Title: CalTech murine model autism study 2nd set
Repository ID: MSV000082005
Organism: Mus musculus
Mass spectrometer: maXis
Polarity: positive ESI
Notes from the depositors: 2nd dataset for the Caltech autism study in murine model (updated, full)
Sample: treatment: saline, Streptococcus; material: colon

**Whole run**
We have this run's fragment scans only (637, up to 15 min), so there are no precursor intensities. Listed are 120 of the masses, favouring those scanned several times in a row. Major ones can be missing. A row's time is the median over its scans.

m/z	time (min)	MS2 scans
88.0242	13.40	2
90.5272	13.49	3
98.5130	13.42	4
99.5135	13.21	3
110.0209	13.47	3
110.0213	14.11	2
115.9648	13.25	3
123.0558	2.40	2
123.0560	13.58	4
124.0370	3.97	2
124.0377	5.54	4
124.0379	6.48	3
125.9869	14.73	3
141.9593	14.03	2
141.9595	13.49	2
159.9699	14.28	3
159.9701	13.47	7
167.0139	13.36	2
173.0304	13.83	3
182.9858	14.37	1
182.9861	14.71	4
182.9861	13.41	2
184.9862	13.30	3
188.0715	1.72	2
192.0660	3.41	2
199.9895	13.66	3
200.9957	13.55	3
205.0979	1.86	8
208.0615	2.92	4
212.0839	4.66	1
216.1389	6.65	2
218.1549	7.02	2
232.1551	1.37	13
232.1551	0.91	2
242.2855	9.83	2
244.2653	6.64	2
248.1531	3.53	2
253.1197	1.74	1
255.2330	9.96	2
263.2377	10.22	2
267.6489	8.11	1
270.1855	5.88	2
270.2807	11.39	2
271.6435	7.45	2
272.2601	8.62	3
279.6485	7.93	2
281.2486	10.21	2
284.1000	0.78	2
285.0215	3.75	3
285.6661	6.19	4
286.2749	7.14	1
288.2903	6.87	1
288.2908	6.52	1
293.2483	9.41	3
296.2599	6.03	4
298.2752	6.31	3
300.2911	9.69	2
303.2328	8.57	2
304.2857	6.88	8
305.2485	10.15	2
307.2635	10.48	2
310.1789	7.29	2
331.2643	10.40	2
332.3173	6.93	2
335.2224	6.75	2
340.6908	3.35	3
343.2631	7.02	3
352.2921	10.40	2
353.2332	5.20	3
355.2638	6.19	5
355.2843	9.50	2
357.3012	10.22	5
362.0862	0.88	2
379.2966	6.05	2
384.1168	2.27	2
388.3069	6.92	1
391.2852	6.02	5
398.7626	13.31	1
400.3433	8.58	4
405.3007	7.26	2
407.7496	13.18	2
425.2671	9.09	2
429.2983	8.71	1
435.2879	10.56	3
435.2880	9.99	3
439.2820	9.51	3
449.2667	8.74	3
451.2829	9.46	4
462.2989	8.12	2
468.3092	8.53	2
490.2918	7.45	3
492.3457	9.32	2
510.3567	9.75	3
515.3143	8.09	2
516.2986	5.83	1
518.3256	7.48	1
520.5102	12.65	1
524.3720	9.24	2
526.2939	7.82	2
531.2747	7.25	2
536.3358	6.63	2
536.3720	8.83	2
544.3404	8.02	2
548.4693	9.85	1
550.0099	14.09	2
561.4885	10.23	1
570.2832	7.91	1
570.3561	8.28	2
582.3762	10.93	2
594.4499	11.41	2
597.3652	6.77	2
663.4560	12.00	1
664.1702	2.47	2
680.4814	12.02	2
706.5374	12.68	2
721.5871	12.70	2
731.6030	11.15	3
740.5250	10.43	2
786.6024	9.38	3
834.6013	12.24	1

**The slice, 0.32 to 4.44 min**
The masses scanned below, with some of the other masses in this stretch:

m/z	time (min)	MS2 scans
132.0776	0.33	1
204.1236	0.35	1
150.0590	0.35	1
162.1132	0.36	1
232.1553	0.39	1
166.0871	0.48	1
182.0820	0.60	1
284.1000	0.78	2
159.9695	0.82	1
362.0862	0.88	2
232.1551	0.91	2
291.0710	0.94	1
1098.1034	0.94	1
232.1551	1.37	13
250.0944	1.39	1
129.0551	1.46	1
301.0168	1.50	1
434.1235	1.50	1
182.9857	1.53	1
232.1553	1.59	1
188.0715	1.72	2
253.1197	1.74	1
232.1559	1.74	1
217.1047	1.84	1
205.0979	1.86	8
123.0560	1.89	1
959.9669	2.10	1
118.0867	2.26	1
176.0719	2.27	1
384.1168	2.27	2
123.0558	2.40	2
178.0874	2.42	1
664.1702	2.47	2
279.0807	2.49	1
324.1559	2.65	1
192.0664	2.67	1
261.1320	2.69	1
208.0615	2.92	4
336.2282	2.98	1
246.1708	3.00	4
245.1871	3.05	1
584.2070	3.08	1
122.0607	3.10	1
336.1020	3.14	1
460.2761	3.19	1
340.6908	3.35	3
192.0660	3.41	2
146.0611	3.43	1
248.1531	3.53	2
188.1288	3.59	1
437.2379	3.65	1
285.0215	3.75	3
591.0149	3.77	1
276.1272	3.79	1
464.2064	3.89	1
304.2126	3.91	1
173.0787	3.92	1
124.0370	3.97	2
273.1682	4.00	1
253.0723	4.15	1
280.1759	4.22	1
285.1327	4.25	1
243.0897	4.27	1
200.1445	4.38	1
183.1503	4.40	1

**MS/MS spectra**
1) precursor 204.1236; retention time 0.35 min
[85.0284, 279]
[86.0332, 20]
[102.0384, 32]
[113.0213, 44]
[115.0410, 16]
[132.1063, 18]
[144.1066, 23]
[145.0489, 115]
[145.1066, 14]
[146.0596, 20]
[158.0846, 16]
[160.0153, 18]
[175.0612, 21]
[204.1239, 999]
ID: The ion is C9H18NO4+. This scan alone may not settle the call. Estimated probability 0.98.
Annotated peaks: 204.1239 C9H18NO4+ precursor | 85.0284 C4H5O2+

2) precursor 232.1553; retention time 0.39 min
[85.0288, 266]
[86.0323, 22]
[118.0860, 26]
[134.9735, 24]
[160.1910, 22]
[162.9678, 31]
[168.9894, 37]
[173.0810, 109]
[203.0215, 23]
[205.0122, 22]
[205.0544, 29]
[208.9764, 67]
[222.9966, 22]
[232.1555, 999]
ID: The ion is C11H22NO4+. Estimated probability 0.99.
Annotated peaks: 232.1555 C11H22NO4+ precursor | 173.0810 C8H13O4+ (loss of C3H9N) | 118.0860 C5H12NO2+ | 85.0288 C4H5O2+

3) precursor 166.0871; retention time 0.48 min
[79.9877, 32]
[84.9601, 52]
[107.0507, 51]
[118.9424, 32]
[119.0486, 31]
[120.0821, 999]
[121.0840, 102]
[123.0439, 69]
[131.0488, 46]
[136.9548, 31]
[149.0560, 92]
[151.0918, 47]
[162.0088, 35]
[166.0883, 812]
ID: [M+H]+ of C9H11NO2; best candidate, uncertain: Phenylalanine, NC(Cc1ccccc1)C(=O)O. This scan alone may not settle the call. Estimated probability 0.57.
Annotated peaks: 166.0883 C9H12NO2+ precursor | 123.0439 C7H7O2+ (loss of C2H5N) | 120.0821 C8H10N+ (loss of CH2O2) | 107.0507 C7H7O+ (loss of C2H5NO)
Chance of each structure for C9H11NO2 [M+H]+: Phenylalanine, NC(Cc1ccccc1)C(=O)O, p=57% | something else, p=43%

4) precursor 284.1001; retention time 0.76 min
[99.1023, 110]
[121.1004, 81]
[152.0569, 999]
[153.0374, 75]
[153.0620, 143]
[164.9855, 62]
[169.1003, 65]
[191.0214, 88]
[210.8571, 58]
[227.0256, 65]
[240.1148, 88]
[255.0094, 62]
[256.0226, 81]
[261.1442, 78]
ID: C10H14N5O5+; most likely C10H13N5O5 as [M+H]+. No structure assigned. Estimated probability 0.85.
Chance of each structure for C10H13N5O5 [M+H]+: Guanosine, Nc1nc2c(ncn2C2OC(CO)C(O)C2O)c(=O)[nH]1, p=12% | Crotonoside, Nc1nc(O)nc2c1ncn2C1OC(CO)C(O)C1O, p=4% | something else, p=84%

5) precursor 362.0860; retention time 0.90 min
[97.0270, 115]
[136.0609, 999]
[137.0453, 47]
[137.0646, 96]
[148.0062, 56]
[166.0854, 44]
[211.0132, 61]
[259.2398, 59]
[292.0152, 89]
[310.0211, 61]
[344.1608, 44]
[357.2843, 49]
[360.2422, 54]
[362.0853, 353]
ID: C11H17N5O7P+; most likely C11H16N5O7P as [M+H]+. No structure assigned. Estimated probability 0.95.
Annotated peaks: 362.0853 C11H17N5O7P+ precursor | 211.0132 C4H8N2O6P+ | 136.0609 C4H10NO4+ | 97.0270 C3H3N3O+•
Chance of each structure for C11H16N5O7P [M+H]+: COP(=O)(O)OCC1OC(n2cnc3c(N)ncnc32)C(O)C1O, p=16% | something else, p=84%

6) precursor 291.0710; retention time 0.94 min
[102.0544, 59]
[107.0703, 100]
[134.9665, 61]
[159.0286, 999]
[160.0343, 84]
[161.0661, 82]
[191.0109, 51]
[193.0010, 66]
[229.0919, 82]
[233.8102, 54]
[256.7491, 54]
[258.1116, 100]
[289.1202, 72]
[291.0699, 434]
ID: Likely Inosine, O=c1nc[nH]c2c1ncn2C1OC(CO)C(O)C1O (C10H12N4O5, [M+Na]+). Estimated probability 0.81. Class: Purine nucleosides. This ion alone may not settle the call.
Annotated peaks: 291.0699 C10H12N4NaO5+ precursor | 159.0286 C5H4N4NaO+

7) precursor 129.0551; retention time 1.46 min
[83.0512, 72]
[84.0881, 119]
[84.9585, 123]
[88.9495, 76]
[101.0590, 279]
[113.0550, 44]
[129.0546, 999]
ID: Tentative composition C6H9O3+. This spectrum alone may not be enough to confirm it.

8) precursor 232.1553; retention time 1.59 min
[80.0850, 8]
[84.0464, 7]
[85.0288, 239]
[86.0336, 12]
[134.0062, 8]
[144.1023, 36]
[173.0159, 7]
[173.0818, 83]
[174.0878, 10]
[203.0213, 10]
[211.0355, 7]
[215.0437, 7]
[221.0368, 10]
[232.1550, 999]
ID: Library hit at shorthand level: CAR 4:0 | C11H21NO4 | [M+H]+. Branching and the place of the chain on the backbone are not determined.
Annotated peaks: 232.1550 C11H22NO4+ precursor | 173.0818 C8H13O4+ (loss of C3H9N) | 144.1023 C7H14NO2+ (loss of C4H8O2) | 85.0288 C4H5O2+

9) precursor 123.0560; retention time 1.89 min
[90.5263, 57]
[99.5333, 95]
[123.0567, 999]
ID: Tentative composition C6H7N2O+. This scan alone may not settle the call.

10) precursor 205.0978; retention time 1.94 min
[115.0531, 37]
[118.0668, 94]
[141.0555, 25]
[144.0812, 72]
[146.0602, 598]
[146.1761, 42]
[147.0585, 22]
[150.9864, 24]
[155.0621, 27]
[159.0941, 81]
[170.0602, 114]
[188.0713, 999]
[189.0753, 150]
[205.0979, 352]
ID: Level 2: Tryptophan | C11H12N2O2 | [M+H]+ | c12ccccc1c(CC(N)C(=O)O)c[nH]2 Ambiguous: O=C(O)CNCc1c[nH]c2ccccc12 fits too.
Annotated peaks: 205.0979 C11H13N2O2+ precursor | 188.0713 C11H10NO2+ (loss of NH3) | 170.0602 C11H8NO+ (loss of H2O + NH3) | 146.0602 C9H8NO+ (loss of C2H5NO) | 144.0812 C10H10N+ (loss of CH3NO2)

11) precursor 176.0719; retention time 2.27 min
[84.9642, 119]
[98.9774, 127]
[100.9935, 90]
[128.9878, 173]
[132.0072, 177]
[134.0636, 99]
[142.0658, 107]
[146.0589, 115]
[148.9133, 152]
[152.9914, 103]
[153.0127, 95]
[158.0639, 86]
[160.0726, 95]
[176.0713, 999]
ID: Tentative composition C10H10NO2+. This scan alone may not settle the call.

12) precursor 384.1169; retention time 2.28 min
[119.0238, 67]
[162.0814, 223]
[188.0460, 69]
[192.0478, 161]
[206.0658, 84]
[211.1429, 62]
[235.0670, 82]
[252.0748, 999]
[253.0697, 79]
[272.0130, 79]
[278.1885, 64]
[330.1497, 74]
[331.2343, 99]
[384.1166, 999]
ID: Likely S-N6-succinyladenosine, O=C(O)CC(Nc1ncnc2c1ncn2C1OC(CO)C(O)C1O)C(=O)O or a close isomer (C14H17N5O8, [M+H]+). Estimated probability 0.76. Class: Purine nucleosides.
Annotated peaks: 384.1166 C14H18N5O8+ precursor | 252.0748 C9H10N5O4+ | 188.0460 C9H6N3O2+
Chance of each structure for C14H17N5O8 [M+H]+: S-N6-succinyladenosine, O=C(O)CC(Nc1ncnc2c1ncn2C1OC(CO)C(O)C1O)C(=O)O, p=47% | something else, p=53%

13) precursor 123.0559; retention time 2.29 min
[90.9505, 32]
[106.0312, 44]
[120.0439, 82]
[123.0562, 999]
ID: Tentative composition C6H7N2O+.

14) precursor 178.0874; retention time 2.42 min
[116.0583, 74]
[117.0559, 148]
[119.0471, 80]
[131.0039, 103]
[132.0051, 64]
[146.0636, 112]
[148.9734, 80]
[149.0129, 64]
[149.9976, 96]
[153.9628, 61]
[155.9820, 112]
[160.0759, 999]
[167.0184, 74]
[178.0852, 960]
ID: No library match. Formula candidates: C10H12NO2+ 0.41.

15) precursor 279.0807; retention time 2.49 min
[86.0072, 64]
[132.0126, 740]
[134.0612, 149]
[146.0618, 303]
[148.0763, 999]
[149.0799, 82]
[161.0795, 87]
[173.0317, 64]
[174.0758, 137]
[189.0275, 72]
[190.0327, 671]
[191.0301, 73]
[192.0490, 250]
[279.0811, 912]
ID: Tentatively O=C(O)C1CSC(Cc2c[nH]c3ccc(O)cc23)N1 or a related isomer (C13H14N2O3S, [M+H]+). Estimated probability 0.52. Class: Carboxylic acids and derivatives.
Annotated peaks: 279.0811 C13H15N2O3S+ precursor | 192.0490 C10H10NOS+ (loss of C3H5NO2) | 190.0327 C10H8NOS+ (loss of C3H7NO2) | 148.0763 C9H10NO+ | 146.0618 C9H8NO+ | 134.0612 C8H8NO+ | 132.0126 C4H6NO2S+ | 86.0072 C3H4NS+
Chance of each structure for C13H14N2O3S [M+H]+: O=C(O)C1CSC(Cc2c[nH]c3ccc(O)cc23)N1, p=39% | something else, p=61%

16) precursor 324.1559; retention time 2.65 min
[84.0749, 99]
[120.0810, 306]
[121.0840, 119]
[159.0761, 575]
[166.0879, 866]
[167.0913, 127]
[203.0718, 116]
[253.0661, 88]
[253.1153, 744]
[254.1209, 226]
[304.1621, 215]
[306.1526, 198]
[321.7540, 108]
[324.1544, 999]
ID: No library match. Formula: undetermined. Low-mass fragments fit 166.0879 C9H12NO2+, 120.0810 C8H10N+. Possible markers: 120.0810 (phenylalanine immonium).

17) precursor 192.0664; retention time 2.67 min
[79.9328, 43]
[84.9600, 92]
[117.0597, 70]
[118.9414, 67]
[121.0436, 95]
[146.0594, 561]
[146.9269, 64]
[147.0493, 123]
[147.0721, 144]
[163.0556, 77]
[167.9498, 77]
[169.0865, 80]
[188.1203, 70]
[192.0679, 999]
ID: Tentative composition C10H10NO3+. This scan alone may not settle the call.

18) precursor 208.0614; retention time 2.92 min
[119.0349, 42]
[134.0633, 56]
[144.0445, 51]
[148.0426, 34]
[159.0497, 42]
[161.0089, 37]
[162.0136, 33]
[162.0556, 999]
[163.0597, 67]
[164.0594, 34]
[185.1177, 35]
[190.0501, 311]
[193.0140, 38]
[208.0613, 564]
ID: C10H10NO4+; most likely C10H9NO4 as [M+H]+. No structure assigned. This scan alone may not settle the call. Estimated probability 0.80.
Annotated peaks: 208.0613 C10H10NO4+ precursor | 190.0501 C10H8NO3+ (loss of H2O) | 162.0556 C9H8NO2+ (loss of CH2O2) | 144.0445 C9H6NO+ (loss of CH2O2 + H2O) | 119.0349 C4H7O4+ (loss of C6H3N)

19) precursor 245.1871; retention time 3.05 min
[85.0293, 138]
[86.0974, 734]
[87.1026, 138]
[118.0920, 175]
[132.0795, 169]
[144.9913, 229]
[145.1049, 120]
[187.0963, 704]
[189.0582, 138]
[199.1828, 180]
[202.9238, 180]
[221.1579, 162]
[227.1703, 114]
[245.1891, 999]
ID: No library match. Formula: undetermined. Neutral losses: CH2O2 to 199.1828. Low-mass fragments fit 86.0974 C5H12N+, 85.0293 C4H5O2+. Possible markers: 86.0974 (leucine or isoleucine immonium).

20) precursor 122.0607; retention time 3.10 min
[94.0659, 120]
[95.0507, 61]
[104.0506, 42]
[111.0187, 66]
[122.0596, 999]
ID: C7H8NO+; most likely C7H7NO as [M+H]+. No structure assigned. Estimated probability 0.89.
Annotated peaks: 122.0596 C7H8NO+ precursor | 104.0506 C7H6N+ (loss of H2O) | 94.0659 C6H8N+ (loss of CO)
Chance of each structure for C7H7NO [M+H]+: Formanilide, O=CNc1ccccc1, p=34% | 6-iminocyclohexa-1,3-diene-1-carbaldehyde, N=C1CC=CC=C1C=O, p=5% | something else, p=61%

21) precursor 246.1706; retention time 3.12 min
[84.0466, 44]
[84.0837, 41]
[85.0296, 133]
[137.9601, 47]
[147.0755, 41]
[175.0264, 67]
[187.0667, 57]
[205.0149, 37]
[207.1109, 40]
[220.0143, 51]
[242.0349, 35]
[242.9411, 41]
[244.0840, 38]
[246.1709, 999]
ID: Tentative composition C12H24NO4+.

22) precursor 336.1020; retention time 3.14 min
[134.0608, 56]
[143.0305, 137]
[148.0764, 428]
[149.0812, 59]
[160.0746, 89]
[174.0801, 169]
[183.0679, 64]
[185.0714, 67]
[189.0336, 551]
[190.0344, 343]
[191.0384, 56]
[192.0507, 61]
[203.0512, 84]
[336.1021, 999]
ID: C15H18N3O4S+; most likely C15H17N3O4S as [M+H]+. No structure assigned. Estimated probability 0.90.
Annotated peaks: 336.1021 C15H18N3O4S+ precursor | 203.0512 C10H9N3S+• | 185.0714 C11H9N2O+ | 174.0801 C10H10N2O+• | 148.0764 C9H10NO+ | 134.0608 C8H8NO+
Chance of each structure for C15H17N3O4S [M+H]+: O=C(O)CNC(=O)C1CSC(Cc2c[nH]c3ccc(O)cc23)N1 (in silico), p=23% | something else, p=77%

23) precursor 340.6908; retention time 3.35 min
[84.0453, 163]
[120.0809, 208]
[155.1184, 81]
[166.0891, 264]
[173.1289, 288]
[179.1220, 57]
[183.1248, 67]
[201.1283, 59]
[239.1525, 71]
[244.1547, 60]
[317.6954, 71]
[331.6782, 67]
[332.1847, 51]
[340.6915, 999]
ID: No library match. Formula: undetermined. Low-mass fragments fit 120.0809 C8H10N+, 84.0453 C4H6NO+. Possible markers: 120.0809 (phenylalanine immonium), 84.0453 (glutamate or glutamine fragment).

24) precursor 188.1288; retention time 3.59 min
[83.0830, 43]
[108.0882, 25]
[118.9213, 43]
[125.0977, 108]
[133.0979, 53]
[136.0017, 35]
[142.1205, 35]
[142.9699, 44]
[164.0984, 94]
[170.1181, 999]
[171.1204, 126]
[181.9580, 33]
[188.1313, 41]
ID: Tentative composition C9H18NO3+. This ion alone may not settle the call. Estimated probability 0.75.
Annotated peaks: 188.1313 C9H18NO3+ precursor | 170.1181 C9H16NO2+ (loss of H2O) | 125.0977 C8H13O+ (loss of CH5NO2)

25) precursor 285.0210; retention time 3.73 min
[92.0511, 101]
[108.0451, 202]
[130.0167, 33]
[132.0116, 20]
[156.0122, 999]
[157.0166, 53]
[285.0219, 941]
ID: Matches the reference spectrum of Sulfachloropyridazine. Formula C10H9ClN4O2S, ion [M+H]+, structure c1cc(S(=O)(=O)Nc2ccc(Cl)nn2)ccc1N. The spectrum does not separate it from Sulfaclozine (Nc1ccc(S(=O)(=O)Nc2cncc(Cl)n2)cc1).
Annotated peaks: 285.0219 C10H10ClN4O2S+ precursor | 156.0122 C6H6NO2S+ | 130.0167 C4H5ClN3+ | 108.0451 C6H6NO+

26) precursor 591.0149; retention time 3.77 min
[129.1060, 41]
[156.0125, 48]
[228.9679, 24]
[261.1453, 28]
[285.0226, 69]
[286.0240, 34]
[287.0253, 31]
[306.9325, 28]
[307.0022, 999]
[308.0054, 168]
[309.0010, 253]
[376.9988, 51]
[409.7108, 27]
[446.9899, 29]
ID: The ion is C20H18Cl2N8NaO4S2+. Estimated probability 0.97.
Annotated peaks: 156.0125 C6H6NO2S+

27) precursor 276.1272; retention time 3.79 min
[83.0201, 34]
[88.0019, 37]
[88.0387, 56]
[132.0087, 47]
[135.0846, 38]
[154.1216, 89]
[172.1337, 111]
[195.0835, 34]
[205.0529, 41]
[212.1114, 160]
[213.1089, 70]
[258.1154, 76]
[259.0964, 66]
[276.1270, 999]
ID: Tentative composition C12H22NO4S+. This scan alone may not settle the call.

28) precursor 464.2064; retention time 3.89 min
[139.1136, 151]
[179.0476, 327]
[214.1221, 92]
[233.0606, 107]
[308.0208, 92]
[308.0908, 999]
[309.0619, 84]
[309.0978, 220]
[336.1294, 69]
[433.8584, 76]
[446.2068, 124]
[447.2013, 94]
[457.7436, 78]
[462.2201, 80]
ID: The ion is C19H34N3O8S+. This scan alone may not settle the call.

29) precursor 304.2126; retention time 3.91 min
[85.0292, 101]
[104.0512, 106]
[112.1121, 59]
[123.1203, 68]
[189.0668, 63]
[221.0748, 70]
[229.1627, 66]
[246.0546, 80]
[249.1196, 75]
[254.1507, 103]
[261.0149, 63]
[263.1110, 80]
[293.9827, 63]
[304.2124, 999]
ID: Tentative composition C15H30NO5+. This scan alone may not settle the call.

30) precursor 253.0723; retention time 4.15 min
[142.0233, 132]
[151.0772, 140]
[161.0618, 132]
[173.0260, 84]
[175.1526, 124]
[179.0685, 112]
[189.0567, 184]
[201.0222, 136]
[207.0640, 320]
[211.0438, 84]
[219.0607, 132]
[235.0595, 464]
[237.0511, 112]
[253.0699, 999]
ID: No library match. Formula: undetermined. Neutral losses: CH2O2 + H2O to 189.0567.

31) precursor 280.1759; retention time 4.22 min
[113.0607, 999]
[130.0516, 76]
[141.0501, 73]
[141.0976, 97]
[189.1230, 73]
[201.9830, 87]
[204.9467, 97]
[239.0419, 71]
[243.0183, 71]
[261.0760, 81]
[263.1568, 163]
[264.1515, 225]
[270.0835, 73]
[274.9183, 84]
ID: C12H26NO6+; most likely C12H22O6 as [M+NH4]+. No structure assigned. This scan alone may not settle the call. Estimated probability 0.90.
Annotated peaks: 113.0607 C6H9O2+
Chance of each structure for C12H22O6 [M+NH4]+: C=C(C)C(=O)OCCOCCOCCOCCO, p=13% | CC=CC(=O)OCCOCCOCCOCCO, p=7% | O=C(OCCOCCOCCOCCO)C1CC1 (in silico), p=4% | something else, p=76%

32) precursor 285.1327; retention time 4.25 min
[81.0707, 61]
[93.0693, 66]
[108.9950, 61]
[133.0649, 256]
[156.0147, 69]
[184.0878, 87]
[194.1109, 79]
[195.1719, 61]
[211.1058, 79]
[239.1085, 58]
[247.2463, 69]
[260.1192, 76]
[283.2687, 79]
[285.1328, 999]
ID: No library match. Formula: undetermined. Low-mass fragments fit 81.0707 C6H9+.

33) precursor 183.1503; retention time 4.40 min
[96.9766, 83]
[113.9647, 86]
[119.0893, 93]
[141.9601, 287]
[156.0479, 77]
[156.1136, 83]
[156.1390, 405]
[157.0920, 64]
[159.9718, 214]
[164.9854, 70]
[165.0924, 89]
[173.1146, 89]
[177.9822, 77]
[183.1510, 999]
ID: The ion is C10H19N2O+. This scan alone may not settle the call.

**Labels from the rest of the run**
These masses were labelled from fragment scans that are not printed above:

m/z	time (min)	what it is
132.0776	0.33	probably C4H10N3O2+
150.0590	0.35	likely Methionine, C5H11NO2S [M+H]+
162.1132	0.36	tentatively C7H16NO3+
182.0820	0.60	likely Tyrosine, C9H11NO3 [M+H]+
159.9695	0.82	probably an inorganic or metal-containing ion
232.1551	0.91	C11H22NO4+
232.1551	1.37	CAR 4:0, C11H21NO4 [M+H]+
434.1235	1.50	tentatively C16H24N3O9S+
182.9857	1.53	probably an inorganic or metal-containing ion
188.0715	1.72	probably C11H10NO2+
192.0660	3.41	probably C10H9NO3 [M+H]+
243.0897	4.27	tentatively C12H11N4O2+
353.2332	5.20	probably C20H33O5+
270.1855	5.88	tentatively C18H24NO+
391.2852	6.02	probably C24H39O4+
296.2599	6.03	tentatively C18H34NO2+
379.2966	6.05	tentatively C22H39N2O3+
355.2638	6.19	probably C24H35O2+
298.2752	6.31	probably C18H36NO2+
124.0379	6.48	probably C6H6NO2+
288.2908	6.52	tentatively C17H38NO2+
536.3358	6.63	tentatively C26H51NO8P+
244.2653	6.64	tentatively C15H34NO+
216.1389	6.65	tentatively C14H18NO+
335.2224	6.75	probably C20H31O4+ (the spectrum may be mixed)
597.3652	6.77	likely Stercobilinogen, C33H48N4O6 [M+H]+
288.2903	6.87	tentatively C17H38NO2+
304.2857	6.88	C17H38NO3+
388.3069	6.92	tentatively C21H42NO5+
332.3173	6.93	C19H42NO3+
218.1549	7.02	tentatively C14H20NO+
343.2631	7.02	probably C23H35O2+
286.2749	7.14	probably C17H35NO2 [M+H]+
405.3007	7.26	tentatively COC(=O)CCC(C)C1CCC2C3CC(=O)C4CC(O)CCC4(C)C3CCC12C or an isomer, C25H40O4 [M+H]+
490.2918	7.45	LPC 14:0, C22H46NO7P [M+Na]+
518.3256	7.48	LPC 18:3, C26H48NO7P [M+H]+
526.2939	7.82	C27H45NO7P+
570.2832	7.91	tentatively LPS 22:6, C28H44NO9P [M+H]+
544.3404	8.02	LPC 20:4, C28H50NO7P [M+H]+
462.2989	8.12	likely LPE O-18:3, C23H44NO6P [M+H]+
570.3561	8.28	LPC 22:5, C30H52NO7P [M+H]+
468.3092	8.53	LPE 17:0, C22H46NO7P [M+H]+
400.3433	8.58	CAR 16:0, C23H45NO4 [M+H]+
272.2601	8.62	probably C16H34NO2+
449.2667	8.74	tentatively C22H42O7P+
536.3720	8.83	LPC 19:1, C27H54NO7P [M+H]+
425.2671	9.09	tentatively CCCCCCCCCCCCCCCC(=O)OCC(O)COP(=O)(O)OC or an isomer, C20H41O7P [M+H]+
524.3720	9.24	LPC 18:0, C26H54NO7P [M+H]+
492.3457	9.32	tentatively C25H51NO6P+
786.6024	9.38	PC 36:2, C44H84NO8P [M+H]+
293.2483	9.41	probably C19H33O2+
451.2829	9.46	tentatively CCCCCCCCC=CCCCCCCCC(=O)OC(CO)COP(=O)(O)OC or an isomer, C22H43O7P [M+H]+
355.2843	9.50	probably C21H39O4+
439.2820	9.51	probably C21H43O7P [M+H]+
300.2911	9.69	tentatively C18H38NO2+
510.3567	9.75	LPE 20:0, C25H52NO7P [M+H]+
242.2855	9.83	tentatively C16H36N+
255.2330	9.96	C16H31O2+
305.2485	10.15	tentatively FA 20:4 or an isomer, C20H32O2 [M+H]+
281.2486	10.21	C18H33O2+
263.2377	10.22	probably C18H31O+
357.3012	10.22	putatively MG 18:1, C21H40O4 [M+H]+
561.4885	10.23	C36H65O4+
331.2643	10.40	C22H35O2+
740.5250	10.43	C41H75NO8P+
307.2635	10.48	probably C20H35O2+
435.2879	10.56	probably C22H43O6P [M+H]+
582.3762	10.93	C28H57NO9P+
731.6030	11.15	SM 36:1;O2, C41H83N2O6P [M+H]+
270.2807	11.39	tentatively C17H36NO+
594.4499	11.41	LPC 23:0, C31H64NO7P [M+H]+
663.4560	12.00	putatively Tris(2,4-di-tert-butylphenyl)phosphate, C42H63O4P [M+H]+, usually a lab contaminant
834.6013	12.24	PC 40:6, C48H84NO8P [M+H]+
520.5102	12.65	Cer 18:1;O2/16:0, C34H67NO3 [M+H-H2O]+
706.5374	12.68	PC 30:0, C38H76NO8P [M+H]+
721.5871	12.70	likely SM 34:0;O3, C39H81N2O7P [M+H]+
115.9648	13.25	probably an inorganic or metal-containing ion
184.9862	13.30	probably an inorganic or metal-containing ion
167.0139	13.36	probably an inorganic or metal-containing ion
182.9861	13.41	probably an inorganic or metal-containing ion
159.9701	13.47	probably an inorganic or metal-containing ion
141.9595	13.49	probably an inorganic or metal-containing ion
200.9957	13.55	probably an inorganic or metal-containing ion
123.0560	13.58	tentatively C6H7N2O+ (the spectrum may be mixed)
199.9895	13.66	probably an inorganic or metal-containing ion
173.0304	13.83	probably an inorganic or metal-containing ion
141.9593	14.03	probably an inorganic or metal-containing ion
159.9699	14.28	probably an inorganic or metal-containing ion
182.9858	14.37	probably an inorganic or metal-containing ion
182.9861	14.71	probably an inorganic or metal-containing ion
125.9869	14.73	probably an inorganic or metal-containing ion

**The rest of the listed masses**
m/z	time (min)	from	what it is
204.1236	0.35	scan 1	probably C9H18NO4+
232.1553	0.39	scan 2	C11H22NO4+
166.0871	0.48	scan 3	tentatively Phenylalanine, C9H11NO2 [M+H]+
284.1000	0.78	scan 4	probably C10H13N5O5 [M+H]+
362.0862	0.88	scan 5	probably C11H16N5O7P [M+H]+
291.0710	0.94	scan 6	likely Inosine, C10H12N4O5 [M+Na]+
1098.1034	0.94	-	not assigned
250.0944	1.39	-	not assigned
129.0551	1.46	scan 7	tentatively C6H9O3+
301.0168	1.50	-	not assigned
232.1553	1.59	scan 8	putatively CAR 4:0, C11H21NO4 [M+H]+
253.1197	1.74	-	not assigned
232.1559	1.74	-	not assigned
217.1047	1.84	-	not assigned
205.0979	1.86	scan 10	putatively Tryptophan or an isomer, C11H12N2O2 [M+H]+
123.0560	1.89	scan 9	tentatively C6H7N2O+
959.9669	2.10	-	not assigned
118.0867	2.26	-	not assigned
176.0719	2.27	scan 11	tentatively C10H10NO2+
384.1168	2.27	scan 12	likely S-N6-succinyladenosine or an isomer, C14H17N5O8 [M+H]+
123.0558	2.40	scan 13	tentatively C6H7N2O+
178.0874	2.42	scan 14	not assigned
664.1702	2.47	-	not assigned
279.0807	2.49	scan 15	tentatively O=C(O)C1CSC(Cc2c[nH]c3ccc(O)cc23)N1 or an isomer, C13H14N2O3S [M+H]+
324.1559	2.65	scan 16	not assigned
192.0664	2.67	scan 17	tentatively C10H10NO3+
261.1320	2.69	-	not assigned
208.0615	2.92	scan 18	probably C10H9NO4 [M+H]+
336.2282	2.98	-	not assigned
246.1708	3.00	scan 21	tentatively C12H24NO4+
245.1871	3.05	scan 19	not assigned
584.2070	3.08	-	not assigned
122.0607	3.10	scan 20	probably C7H7NO [M+H]+
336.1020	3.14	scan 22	probably C15H17N3O4S [M+H]+
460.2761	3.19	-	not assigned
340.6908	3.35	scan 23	not assigned
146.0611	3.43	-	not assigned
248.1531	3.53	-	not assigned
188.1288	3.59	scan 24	tentatively C9H18NO3+
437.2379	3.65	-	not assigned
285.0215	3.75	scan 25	putatively Sulfachloropyridazine or an isomer, C10H9ClN4O2S [M+H]+, often an added standard
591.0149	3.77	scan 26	C20H18Cl2N8NaO4S2+
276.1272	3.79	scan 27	tentatively C12H22NO4S+
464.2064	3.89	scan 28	probably C19H34N3O8S+
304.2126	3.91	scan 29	tentatively C15H30NO5+
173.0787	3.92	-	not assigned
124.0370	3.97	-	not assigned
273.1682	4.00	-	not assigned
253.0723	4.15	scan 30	not assigned
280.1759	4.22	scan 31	probably C12H22O6 [M+NH4]+
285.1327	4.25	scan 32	not assigned
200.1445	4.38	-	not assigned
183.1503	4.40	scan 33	probably C10H19N2O+
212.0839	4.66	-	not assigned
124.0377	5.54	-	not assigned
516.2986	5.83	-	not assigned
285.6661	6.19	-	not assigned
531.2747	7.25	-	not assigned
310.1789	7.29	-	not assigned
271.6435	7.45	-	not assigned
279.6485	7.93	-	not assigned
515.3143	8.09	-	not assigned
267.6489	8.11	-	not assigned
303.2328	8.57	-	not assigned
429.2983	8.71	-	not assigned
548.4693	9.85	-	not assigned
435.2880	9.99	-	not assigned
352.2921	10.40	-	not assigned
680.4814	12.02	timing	probably [M+NH4]+ of the molecule that gives 663.4560 (putatively Tris(2,4-di-tert-butylphenyl)phosphate), usually a lab contaminant
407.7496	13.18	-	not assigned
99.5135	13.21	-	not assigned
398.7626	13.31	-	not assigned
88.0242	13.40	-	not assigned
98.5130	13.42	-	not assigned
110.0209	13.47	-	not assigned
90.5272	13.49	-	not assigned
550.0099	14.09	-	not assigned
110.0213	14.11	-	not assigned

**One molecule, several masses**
- At 12.00 min, 2 masses probably come from one molecule, putatively Tris(2,4-di-tert-butylphenyl)phosphate (C42H63O4P), usually a lab contaminant: 663.4560 [M+H]+ and 680.4814 [M+NH4]+.